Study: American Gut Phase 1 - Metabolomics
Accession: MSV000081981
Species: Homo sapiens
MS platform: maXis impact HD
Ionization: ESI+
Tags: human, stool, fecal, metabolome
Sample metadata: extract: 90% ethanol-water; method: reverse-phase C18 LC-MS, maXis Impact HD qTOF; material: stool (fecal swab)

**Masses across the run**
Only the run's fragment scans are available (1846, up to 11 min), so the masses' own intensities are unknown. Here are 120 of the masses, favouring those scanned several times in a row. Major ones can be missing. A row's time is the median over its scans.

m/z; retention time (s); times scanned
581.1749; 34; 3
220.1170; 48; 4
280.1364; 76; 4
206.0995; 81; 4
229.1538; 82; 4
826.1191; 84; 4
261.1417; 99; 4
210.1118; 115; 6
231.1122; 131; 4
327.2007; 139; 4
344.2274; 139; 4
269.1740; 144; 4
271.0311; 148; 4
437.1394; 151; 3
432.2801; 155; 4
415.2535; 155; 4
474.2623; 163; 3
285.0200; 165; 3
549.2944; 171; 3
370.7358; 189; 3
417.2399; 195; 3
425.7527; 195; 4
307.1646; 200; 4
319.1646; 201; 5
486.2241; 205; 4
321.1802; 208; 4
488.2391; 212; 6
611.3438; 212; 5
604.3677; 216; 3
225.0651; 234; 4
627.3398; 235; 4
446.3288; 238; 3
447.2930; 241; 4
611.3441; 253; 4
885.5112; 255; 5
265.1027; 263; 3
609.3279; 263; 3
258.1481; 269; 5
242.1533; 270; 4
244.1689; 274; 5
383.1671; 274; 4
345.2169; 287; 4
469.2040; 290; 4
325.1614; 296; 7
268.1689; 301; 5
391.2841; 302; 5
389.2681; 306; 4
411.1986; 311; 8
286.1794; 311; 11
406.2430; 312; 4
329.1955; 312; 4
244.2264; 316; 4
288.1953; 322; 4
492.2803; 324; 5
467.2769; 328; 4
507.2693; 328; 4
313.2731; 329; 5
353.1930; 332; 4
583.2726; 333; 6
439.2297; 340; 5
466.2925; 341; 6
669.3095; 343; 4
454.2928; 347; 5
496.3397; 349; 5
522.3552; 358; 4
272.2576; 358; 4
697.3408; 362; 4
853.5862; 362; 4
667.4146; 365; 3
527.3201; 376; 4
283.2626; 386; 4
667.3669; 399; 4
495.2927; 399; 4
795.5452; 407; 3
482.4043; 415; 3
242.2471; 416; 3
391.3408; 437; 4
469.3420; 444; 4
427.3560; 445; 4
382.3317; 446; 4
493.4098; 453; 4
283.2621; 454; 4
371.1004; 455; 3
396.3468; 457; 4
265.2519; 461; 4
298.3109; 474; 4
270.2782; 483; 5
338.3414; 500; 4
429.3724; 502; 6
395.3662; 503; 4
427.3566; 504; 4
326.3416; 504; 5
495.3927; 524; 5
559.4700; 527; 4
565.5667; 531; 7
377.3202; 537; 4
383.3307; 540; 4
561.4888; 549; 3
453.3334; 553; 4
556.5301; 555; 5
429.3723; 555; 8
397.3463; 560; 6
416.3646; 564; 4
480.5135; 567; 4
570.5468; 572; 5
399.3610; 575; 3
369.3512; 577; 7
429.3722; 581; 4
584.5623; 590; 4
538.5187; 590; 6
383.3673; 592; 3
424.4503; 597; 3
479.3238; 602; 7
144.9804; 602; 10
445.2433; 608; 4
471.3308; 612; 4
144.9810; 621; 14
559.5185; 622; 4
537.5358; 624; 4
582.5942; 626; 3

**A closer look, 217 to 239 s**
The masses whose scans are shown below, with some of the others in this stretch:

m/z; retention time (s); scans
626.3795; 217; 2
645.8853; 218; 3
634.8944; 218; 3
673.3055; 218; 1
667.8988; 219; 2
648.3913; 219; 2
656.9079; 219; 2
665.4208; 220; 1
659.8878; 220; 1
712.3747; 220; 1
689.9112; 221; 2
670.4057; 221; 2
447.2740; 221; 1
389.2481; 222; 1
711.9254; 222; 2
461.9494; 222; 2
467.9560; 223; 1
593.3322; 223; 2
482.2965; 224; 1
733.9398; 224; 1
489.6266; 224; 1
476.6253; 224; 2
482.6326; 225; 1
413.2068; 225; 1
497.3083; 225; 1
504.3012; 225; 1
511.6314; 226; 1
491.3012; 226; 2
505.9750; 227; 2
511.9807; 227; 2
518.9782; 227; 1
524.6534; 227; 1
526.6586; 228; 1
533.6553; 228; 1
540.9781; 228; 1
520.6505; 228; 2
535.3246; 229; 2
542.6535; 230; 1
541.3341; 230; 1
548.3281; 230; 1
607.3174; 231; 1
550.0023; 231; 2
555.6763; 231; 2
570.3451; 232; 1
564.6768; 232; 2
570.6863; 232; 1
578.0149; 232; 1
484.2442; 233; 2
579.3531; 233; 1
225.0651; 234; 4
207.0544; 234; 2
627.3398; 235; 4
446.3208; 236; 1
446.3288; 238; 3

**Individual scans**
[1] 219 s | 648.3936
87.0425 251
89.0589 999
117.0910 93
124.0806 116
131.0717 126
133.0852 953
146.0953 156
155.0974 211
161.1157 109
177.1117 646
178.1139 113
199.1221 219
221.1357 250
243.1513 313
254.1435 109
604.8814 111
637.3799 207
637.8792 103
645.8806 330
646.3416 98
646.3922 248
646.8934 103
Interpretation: Tentative composition C32H58NO12+.
Peak formulas, by exact mass: m/z 87.0425 C4H7O2+; m/z 89.0589 C4H9O2+; m/z 117.0910 C6H13O2+; m/z 131.0717 C9H9N+•; m/z 133.0852 C6H13O3+; m/z 146.0953 C10H12N+; m/z 161.1157 C8H17O3+; m/z 177.1117 C8H17O4+; m/z 221.1357 C10H21O5+

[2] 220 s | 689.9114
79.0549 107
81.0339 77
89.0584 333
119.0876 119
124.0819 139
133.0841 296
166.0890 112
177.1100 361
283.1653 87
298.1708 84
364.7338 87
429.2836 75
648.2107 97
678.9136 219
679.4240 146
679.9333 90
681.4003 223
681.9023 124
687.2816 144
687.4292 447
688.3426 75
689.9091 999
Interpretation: Small ions: 89.0584 C4H9O2+, 81.0339 C5H5O+.

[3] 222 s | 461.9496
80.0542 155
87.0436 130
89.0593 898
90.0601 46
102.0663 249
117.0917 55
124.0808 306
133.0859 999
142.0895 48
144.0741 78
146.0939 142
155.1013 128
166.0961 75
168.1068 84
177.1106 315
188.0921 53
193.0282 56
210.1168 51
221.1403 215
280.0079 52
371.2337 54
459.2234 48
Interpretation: Small ions: 166.0961 C8H12N3O+, 133.0859 C6H13O3+, 89.0593 C4H9O2+, 87.0436 C4H7O2+.

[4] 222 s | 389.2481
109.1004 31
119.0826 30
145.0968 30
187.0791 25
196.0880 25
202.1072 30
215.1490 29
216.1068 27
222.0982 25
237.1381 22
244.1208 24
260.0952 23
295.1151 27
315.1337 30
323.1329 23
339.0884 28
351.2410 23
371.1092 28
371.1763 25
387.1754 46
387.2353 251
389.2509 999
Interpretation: Small ions: 109.1004 C8H13+.

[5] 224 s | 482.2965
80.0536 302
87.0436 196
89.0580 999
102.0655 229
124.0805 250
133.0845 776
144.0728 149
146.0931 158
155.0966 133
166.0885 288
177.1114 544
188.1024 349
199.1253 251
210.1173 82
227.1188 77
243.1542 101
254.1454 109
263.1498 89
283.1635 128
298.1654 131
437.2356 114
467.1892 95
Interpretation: Mass differences fit C2H7N to 437.2356. Small ions: 87.0436 C4H7O2+.

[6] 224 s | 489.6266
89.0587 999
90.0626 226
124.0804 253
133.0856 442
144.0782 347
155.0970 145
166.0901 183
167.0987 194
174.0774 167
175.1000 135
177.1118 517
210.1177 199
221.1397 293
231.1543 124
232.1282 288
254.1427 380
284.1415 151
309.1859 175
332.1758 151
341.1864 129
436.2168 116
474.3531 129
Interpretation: Small ions: 133.0856 C6H13O3+, 89.0587 C4H9O2+.

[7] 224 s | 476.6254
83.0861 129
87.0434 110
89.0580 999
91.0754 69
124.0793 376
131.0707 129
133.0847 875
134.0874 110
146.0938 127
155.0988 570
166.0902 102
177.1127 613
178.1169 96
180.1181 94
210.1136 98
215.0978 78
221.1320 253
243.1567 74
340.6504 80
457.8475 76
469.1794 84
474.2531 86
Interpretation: Small ions: 91.0754 C4H11O2+, 87.0434 C4H7O2+, 83.0861 C6H11+.

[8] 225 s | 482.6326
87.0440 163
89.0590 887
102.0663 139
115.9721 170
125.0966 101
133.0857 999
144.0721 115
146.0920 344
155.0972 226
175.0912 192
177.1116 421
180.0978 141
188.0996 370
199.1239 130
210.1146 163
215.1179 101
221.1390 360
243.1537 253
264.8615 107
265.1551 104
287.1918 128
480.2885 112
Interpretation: Small ions: 133.0857 C6H13O3+, 89.0590 C4H9O2+, 87.0440 C4H7O2+.

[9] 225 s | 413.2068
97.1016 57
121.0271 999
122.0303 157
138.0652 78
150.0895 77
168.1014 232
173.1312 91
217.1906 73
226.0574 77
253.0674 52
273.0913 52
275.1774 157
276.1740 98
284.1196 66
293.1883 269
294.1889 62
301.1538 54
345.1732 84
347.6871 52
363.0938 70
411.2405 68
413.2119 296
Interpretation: C23H29N2O5+; most likely C23H28N2O5 as [M+H]+. No structure assigned.
Peak formulas, by exact mass: m/z 97.1016 C7H13+; m/z 121.0271 C7H5O2+; m/z 150.0895 C9H12NO+; m/z 168.1014 C9H14NO2+; m/z 173.1312 C13H17+; m/z 275.1774 C21H23+ loss of C2H6N2O5; m/z 276.1740 C20H22N+ loss of C3H7NO5; m/z 293.1883 C21H25O+ loss of C2H4N2O4; m/z 301.1538 C17H21N2O3+ loss of C6H8O2
Possible structures for C23H28N2O5 [M+H]+ (probability): CC(C)CCNC(=O)C1C2C=CC3(O2)C1C(=O)N1C(c2ccco2)CC(=O)C(C)C13: 14%; not listed: 86%

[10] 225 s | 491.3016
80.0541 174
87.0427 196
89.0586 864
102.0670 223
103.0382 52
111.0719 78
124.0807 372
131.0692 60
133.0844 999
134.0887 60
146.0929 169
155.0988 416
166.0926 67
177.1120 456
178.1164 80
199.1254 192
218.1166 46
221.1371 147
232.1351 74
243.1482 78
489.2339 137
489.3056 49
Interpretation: Small ions: 103.0382 C4H7O3+, 89.0586 C4H9O2+, 87.0427 C4H7O2+.

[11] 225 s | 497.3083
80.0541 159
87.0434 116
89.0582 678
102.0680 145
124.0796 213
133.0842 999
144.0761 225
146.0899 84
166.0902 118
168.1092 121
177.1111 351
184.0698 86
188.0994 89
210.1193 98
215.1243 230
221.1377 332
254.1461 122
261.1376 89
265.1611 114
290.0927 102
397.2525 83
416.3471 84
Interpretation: Tentative composition C27H45O8+. A better scan would help confirm this.
Peak formulas, by exact mass: m/z 87.0434 C4H7O2+

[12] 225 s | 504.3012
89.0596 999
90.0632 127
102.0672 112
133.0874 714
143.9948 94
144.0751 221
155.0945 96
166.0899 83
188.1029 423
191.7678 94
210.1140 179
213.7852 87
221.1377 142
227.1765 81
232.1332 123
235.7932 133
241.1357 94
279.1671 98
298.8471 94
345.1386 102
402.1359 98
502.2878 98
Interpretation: Tentative composition C21H46NO12+.
Peak formulas, by exact mass: m/z 89.0596 C4H9O2+; m/z 133.0874 C9H11N+•; m/z 221.1377 C10H21O5+; m/z 232.1332 C14H18NO2+; m/z 345.1386 C12H25O11+ loss of C9H21NO

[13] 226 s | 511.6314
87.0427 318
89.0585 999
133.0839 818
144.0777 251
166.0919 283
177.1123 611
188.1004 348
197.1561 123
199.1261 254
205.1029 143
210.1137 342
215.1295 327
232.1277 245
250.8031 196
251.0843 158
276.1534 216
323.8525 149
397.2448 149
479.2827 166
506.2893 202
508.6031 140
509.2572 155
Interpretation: Small ions: 89.0585 C4H9O2+, 87.0427 C4H7O2+.

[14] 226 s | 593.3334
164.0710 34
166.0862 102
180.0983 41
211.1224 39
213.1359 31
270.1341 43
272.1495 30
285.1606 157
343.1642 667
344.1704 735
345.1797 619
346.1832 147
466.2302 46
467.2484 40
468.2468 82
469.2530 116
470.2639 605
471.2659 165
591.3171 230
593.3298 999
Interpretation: C33H45N4O6+; most likely C33H44N4O6 as [M+H]+. No structure assigned.
Peak formulas, by exact mass: m/z 166.0862 C9H12NO2+; m/z 211.1224 C14H15N2+; m/z 285.1606 C22H21+; m/z 343.1642 C19H23N2O4+; m/z 344.1704 C19H24N2O4+•; m/z 345.1797 C19H25N2O4+; m/z 466.2302 C26H32N3O5+ loss of C7H13NO; m/z 467.2484 C27H35N2O5+ loss of C6H10N2O; m/z 468.2468 C26H34N3O5+ loss of C7H11NO; m/z 469.2530 C28H37O6+ loss of C5H8N4; m/z 593.3298 precursor
Possible structures for C33H44N4O6 [M+H]+ (probability): CCC1=C(C)C(=O)NC1CC1=NC(=Cc2[nH]c(CC3NC(=O)C(CC)C3C)c(C)c2CCC(=O)O)C(CCC(=O)O)=C1C (in silico): 12%; CCC=C(C)C(Cc1[nH]c(C=C2N=C(CC3NC(=O)C(C)=C3CC)C(C)=C2CCC(=O)O)c(CCC(=O)O)c1C)NC=O: 4%; not listed: 84%

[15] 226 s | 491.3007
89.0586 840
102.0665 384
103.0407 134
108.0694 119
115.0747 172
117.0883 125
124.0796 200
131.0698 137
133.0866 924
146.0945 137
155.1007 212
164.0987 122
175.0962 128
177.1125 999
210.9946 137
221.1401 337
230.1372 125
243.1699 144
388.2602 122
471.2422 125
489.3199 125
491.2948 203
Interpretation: Tentative composition C28H43O7+. This ion alone may not settle the call.

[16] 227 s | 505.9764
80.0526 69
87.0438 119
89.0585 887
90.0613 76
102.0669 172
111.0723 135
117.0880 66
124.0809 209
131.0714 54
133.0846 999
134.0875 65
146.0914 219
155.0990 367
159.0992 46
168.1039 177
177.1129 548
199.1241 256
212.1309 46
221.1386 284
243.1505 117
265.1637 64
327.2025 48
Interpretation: Small ions: 89.0585 C4H9O2+, 87.0438 C4H7O2+.

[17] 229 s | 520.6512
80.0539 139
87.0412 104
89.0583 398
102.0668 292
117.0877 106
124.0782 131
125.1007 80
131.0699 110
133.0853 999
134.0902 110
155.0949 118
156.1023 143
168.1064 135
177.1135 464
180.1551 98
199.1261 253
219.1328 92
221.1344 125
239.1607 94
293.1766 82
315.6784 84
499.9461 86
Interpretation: Small ions: 131.0699 C6H11O3+, 89.0583 C4H9O2+.

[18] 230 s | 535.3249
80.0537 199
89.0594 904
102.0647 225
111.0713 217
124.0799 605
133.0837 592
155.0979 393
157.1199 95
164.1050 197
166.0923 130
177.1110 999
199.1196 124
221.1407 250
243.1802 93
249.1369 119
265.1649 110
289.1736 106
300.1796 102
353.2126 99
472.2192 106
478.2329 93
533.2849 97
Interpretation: Small ions: 102.0647 C3H8N3O+, 89.0594 C4H9O2+.

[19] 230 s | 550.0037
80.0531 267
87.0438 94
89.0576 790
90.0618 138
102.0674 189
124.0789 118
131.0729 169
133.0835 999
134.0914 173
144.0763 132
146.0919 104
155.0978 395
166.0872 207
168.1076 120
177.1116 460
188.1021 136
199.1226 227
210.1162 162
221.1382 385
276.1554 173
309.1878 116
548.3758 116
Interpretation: Small ions: 87.0438 C4H7O2+.

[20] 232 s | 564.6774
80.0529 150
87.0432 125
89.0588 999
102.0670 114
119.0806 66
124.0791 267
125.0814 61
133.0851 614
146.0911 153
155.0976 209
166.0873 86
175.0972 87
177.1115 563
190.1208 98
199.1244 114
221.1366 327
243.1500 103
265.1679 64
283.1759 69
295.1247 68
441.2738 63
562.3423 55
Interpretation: Small ions: 146.0911 C5H12N3O2+, 119.0806 C4H11N2O2+, 89.0588 C4H9O2+, 87.0432 C4H7O2+.

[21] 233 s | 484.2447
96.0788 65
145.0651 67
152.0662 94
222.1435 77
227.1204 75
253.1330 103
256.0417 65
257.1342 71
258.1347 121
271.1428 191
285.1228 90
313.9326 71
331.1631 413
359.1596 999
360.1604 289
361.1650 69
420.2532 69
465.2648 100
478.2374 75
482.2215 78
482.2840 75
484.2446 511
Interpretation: Tentative composition C26H34N3O6+. A better scan would help confirm this.
Peak formulas, by exact mass: m/z 152.0662 C3H10N3O4+; m/z 222.1435 C8H20N3O4+; m/z 253.1330 C16H17N2O+; m/z 258.1347 C15H18N2O2+•; m/z 271.1428 C16H19N2O2+; m/z 285.1228 C16H17N2O3+ loss of C10H17NO3; m/z 331.1631 C18H23N2O4+ loss of C8H11NO2; m/z 359.1596 C19H23N2O5+ loss of C7H11NO; m/z 484.2446 precursor

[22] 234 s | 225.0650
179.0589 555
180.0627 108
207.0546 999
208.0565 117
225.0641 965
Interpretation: Putatively phenazine-1-carboxylic acid (C13H8N2O2, [M+H]+): O=C(O)c1cccc2nc3ccccc3nc12.
Peak formulas, by exact mass: m/z 179.0589 C12H7N2+ loss of CH2O2; m/z 207.0546 C13H7N2O+ loss of H2O; m/z 225.0641 precursor

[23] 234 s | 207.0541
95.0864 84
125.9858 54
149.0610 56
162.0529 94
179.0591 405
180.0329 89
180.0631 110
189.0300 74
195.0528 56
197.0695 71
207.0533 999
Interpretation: Appears at about the same time as scan 22, and the two masses fit one molecule, C13H8N2O2, as [M+H]+ there and [M+H-H2O]+ here. That would make the ion C13H7N2O+.

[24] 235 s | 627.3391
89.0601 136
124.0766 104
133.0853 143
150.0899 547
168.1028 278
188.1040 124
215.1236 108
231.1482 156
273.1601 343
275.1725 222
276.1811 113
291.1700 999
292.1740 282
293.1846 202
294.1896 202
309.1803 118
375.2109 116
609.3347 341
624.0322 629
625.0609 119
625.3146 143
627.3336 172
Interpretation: C33H47N4O8+; most likely C33H46N4O8 as [M+H]+. No structure assigned. Likely class: Tetrapyrroles and derivatives. A better scan would help confirm this.
Peak formulas, by exact mass: m/z 150.0899 C9H12NO+; m/z 231.1482 C14H19N2O+; m/z 275.1725 C16H23N2O2+; m/z 276.1811 C16H24N2O2+•; m/z 291.1700 C16H23N2O3+; m/z 293.1846 C16H25N2O3+; m/z 294.1896 C13H28NO6+; m/z 309.1803 C16H25N2O4+; m/z 375.2109 C17H31N2O7+; m/z 627.3336 precursor

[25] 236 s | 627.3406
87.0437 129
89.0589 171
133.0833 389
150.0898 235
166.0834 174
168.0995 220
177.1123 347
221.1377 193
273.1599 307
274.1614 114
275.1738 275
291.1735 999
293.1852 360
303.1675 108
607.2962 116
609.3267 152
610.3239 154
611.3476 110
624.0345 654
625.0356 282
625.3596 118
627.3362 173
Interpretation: C33H47N4O8+; most likely C33H46N4O8 as [M+H]+. No structure assigned. Likely class: Tetrapyrroles and derivatives. A better scan would help confirm this.
Peak formulas, by exact mass: m/z 87.0437 C4H7O2+; m/z 150.0898 C9H12NO+; m/z 168.0995 C7H12N4O+•; m/z 273.1599 C16H21N2O2+; m/z 275.1738 C16H23N2O2+; m/z 291.1735 C21H23O+; m/z 293.1852 C16H25N2O3+; m/z 303.1675 C17H23N2O3+; m/z 609.3267 C33H45N4O7+ loss of H2O; m/z 627.3362 precursor

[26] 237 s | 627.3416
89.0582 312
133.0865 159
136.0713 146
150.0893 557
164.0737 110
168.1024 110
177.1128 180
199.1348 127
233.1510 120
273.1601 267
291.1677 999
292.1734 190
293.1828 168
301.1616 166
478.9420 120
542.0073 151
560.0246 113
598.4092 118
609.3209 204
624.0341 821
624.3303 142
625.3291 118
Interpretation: C33H47N4O8+; most likely C33H46N4O8 as [M+H]+. No structure assigned. Likely class: Tetrapyrroles and derivatives. A better scan would help confirm this.
Peak formulas, by exact mass: m/z 136.0713 C3H10N3O3+; m/z 150.0893 C7H10N4+•; m/z 199.1348 C14H17N+•; m/z 291.1677 C16H23N2O3+; m/z 293.1828 C16H25N2O3+; m/z 609.3209 C33H45N4O7+ loss of H2O

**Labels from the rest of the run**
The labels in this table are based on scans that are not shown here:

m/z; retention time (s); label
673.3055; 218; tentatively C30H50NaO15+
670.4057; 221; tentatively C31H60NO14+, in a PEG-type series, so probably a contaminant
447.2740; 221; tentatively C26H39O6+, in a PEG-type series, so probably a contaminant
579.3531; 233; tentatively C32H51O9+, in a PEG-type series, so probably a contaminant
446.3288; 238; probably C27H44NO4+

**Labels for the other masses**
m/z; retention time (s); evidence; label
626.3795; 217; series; probably an ethoxylated polymer, one of a series 44.026 Da apart in neutral mass
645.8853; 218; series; probably an ethoxylated polymer, one of a series 44.026 Da apart in neutral mass
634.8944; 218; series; probably an ethoxylated polymer, one of a series 44.026 Da apart in neutral mass
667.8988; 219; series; probably an ethoxylated polymer, one of a series 44.026 Da apart in neutral mass
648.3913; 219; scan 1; tentatively C32H58NO12+, in a PEG-type series, so probably a contaminant
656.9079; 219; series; probably an ethoxylated polymer, one of a series 44.026 Da apart in neutral mass
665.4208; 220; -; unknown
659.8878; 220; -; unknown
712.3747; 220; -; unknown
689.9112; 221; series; probably an ethoxylated polymer, one of a series 44.026 Da apart in neutral mass
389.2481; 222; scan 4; unknown
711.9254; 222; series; probably an ethoxylated polymer, one of a series 44.026 Da apart in neutral mass
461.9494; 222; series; probably an ethoxylated polymer, one of a series 44.026 Da apart in neutral mass
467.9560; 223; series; probably an ethoxylated polymer, one of a series 44.026 Da apart in neutral mass
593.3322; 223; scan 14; probably C33H44N4O6 [M+H]+
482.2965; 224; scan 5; unknown
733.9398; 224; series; probably an ethoxylated polymer, one of a series 44.026 Da apart in neutral mass
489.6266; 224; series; probably an ethoxylated polymer, one of a series 44.026 Da apart in neutral mass
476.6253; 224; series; probably an ethoxylated polymer, one of a series 44.026 Da apart in neutral mass
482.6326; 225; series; probably an ethoxylated polymer, one of a series 44.026 Da apart in neutral mass
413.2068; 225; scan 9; probably C23H28N2O5 [M+H]+
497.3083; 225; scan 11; tentatively C27H45O8+, in a PEG-type series, so probably a contaminant
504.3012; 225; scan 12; tentatively C21H46NO12+, in a PEG-type series, so probably a contaminant
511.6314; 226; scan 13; unknown
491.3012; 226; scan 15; tentatively C28H43O7+, in a PEG-type series, so probably a contaminant
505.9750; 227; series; probably an ethoxylated polymer, one of a series 44.026 Da apart in neutral mass
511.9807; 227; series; probably an ethoxylated polymer, one of a series 44.026 Da apart in neutral mass
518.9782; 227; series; probably an ethoxylated polymer, one of a series 44.026 Da apart in neutral mass
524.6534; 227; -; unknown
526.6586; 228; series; probably an ethoxylated polymer, one of a series 44.026 Da apart in neutral mass
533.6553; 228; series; probably an ethoxylated polymer, one of a series 44.026 Da apart in neutral mass
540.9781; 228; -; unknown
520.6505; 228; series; probably an ethoxylated polymer, one of a series 44.026 Da apart in neutral mass
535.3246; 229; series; probably an ethoxylated polymer, one of a series 44.026 Da apart in neutral mass
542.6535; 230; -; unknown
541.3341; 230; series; probably an ethoxylated polymer, one of a series 44.026 Da apart in neutral mass
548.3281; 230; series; probably an ethoxylated polymer, one of a series 44.026 Da apart in neutral mass
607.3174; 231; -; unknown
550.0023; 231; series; probably an ethoxylated polymer, one of a series 44.026 Da apart in neutral mass
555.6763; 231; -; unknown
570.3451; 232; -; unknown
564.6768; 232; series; probably an ethoxylated polymer, one of a series 44.026 Da apart in neutral mass
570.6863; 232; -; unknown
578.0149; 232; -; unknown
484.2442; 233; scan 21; tentatively C26H34N3O6+
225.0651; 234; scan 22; putatively phenazine-1-carboxylic acid, C13H8N2O2 [M+H]+
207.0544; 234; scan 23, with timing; probably [M+H-H2O]+ of the molecule that gives 225.0651 (putatively phenazine-1-carboxylic acid)
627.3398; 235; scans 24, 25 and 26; probably C33H46N4O8 [M+H]+
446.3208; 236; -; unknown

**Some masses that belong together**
- At 234 s, 2 masses probably come from one molecule, putatively phenazine-1-carboxylic acid (C13H8N2O2): 225.0651 [M+H]+ and 207.0544 [M+H-H2O]+.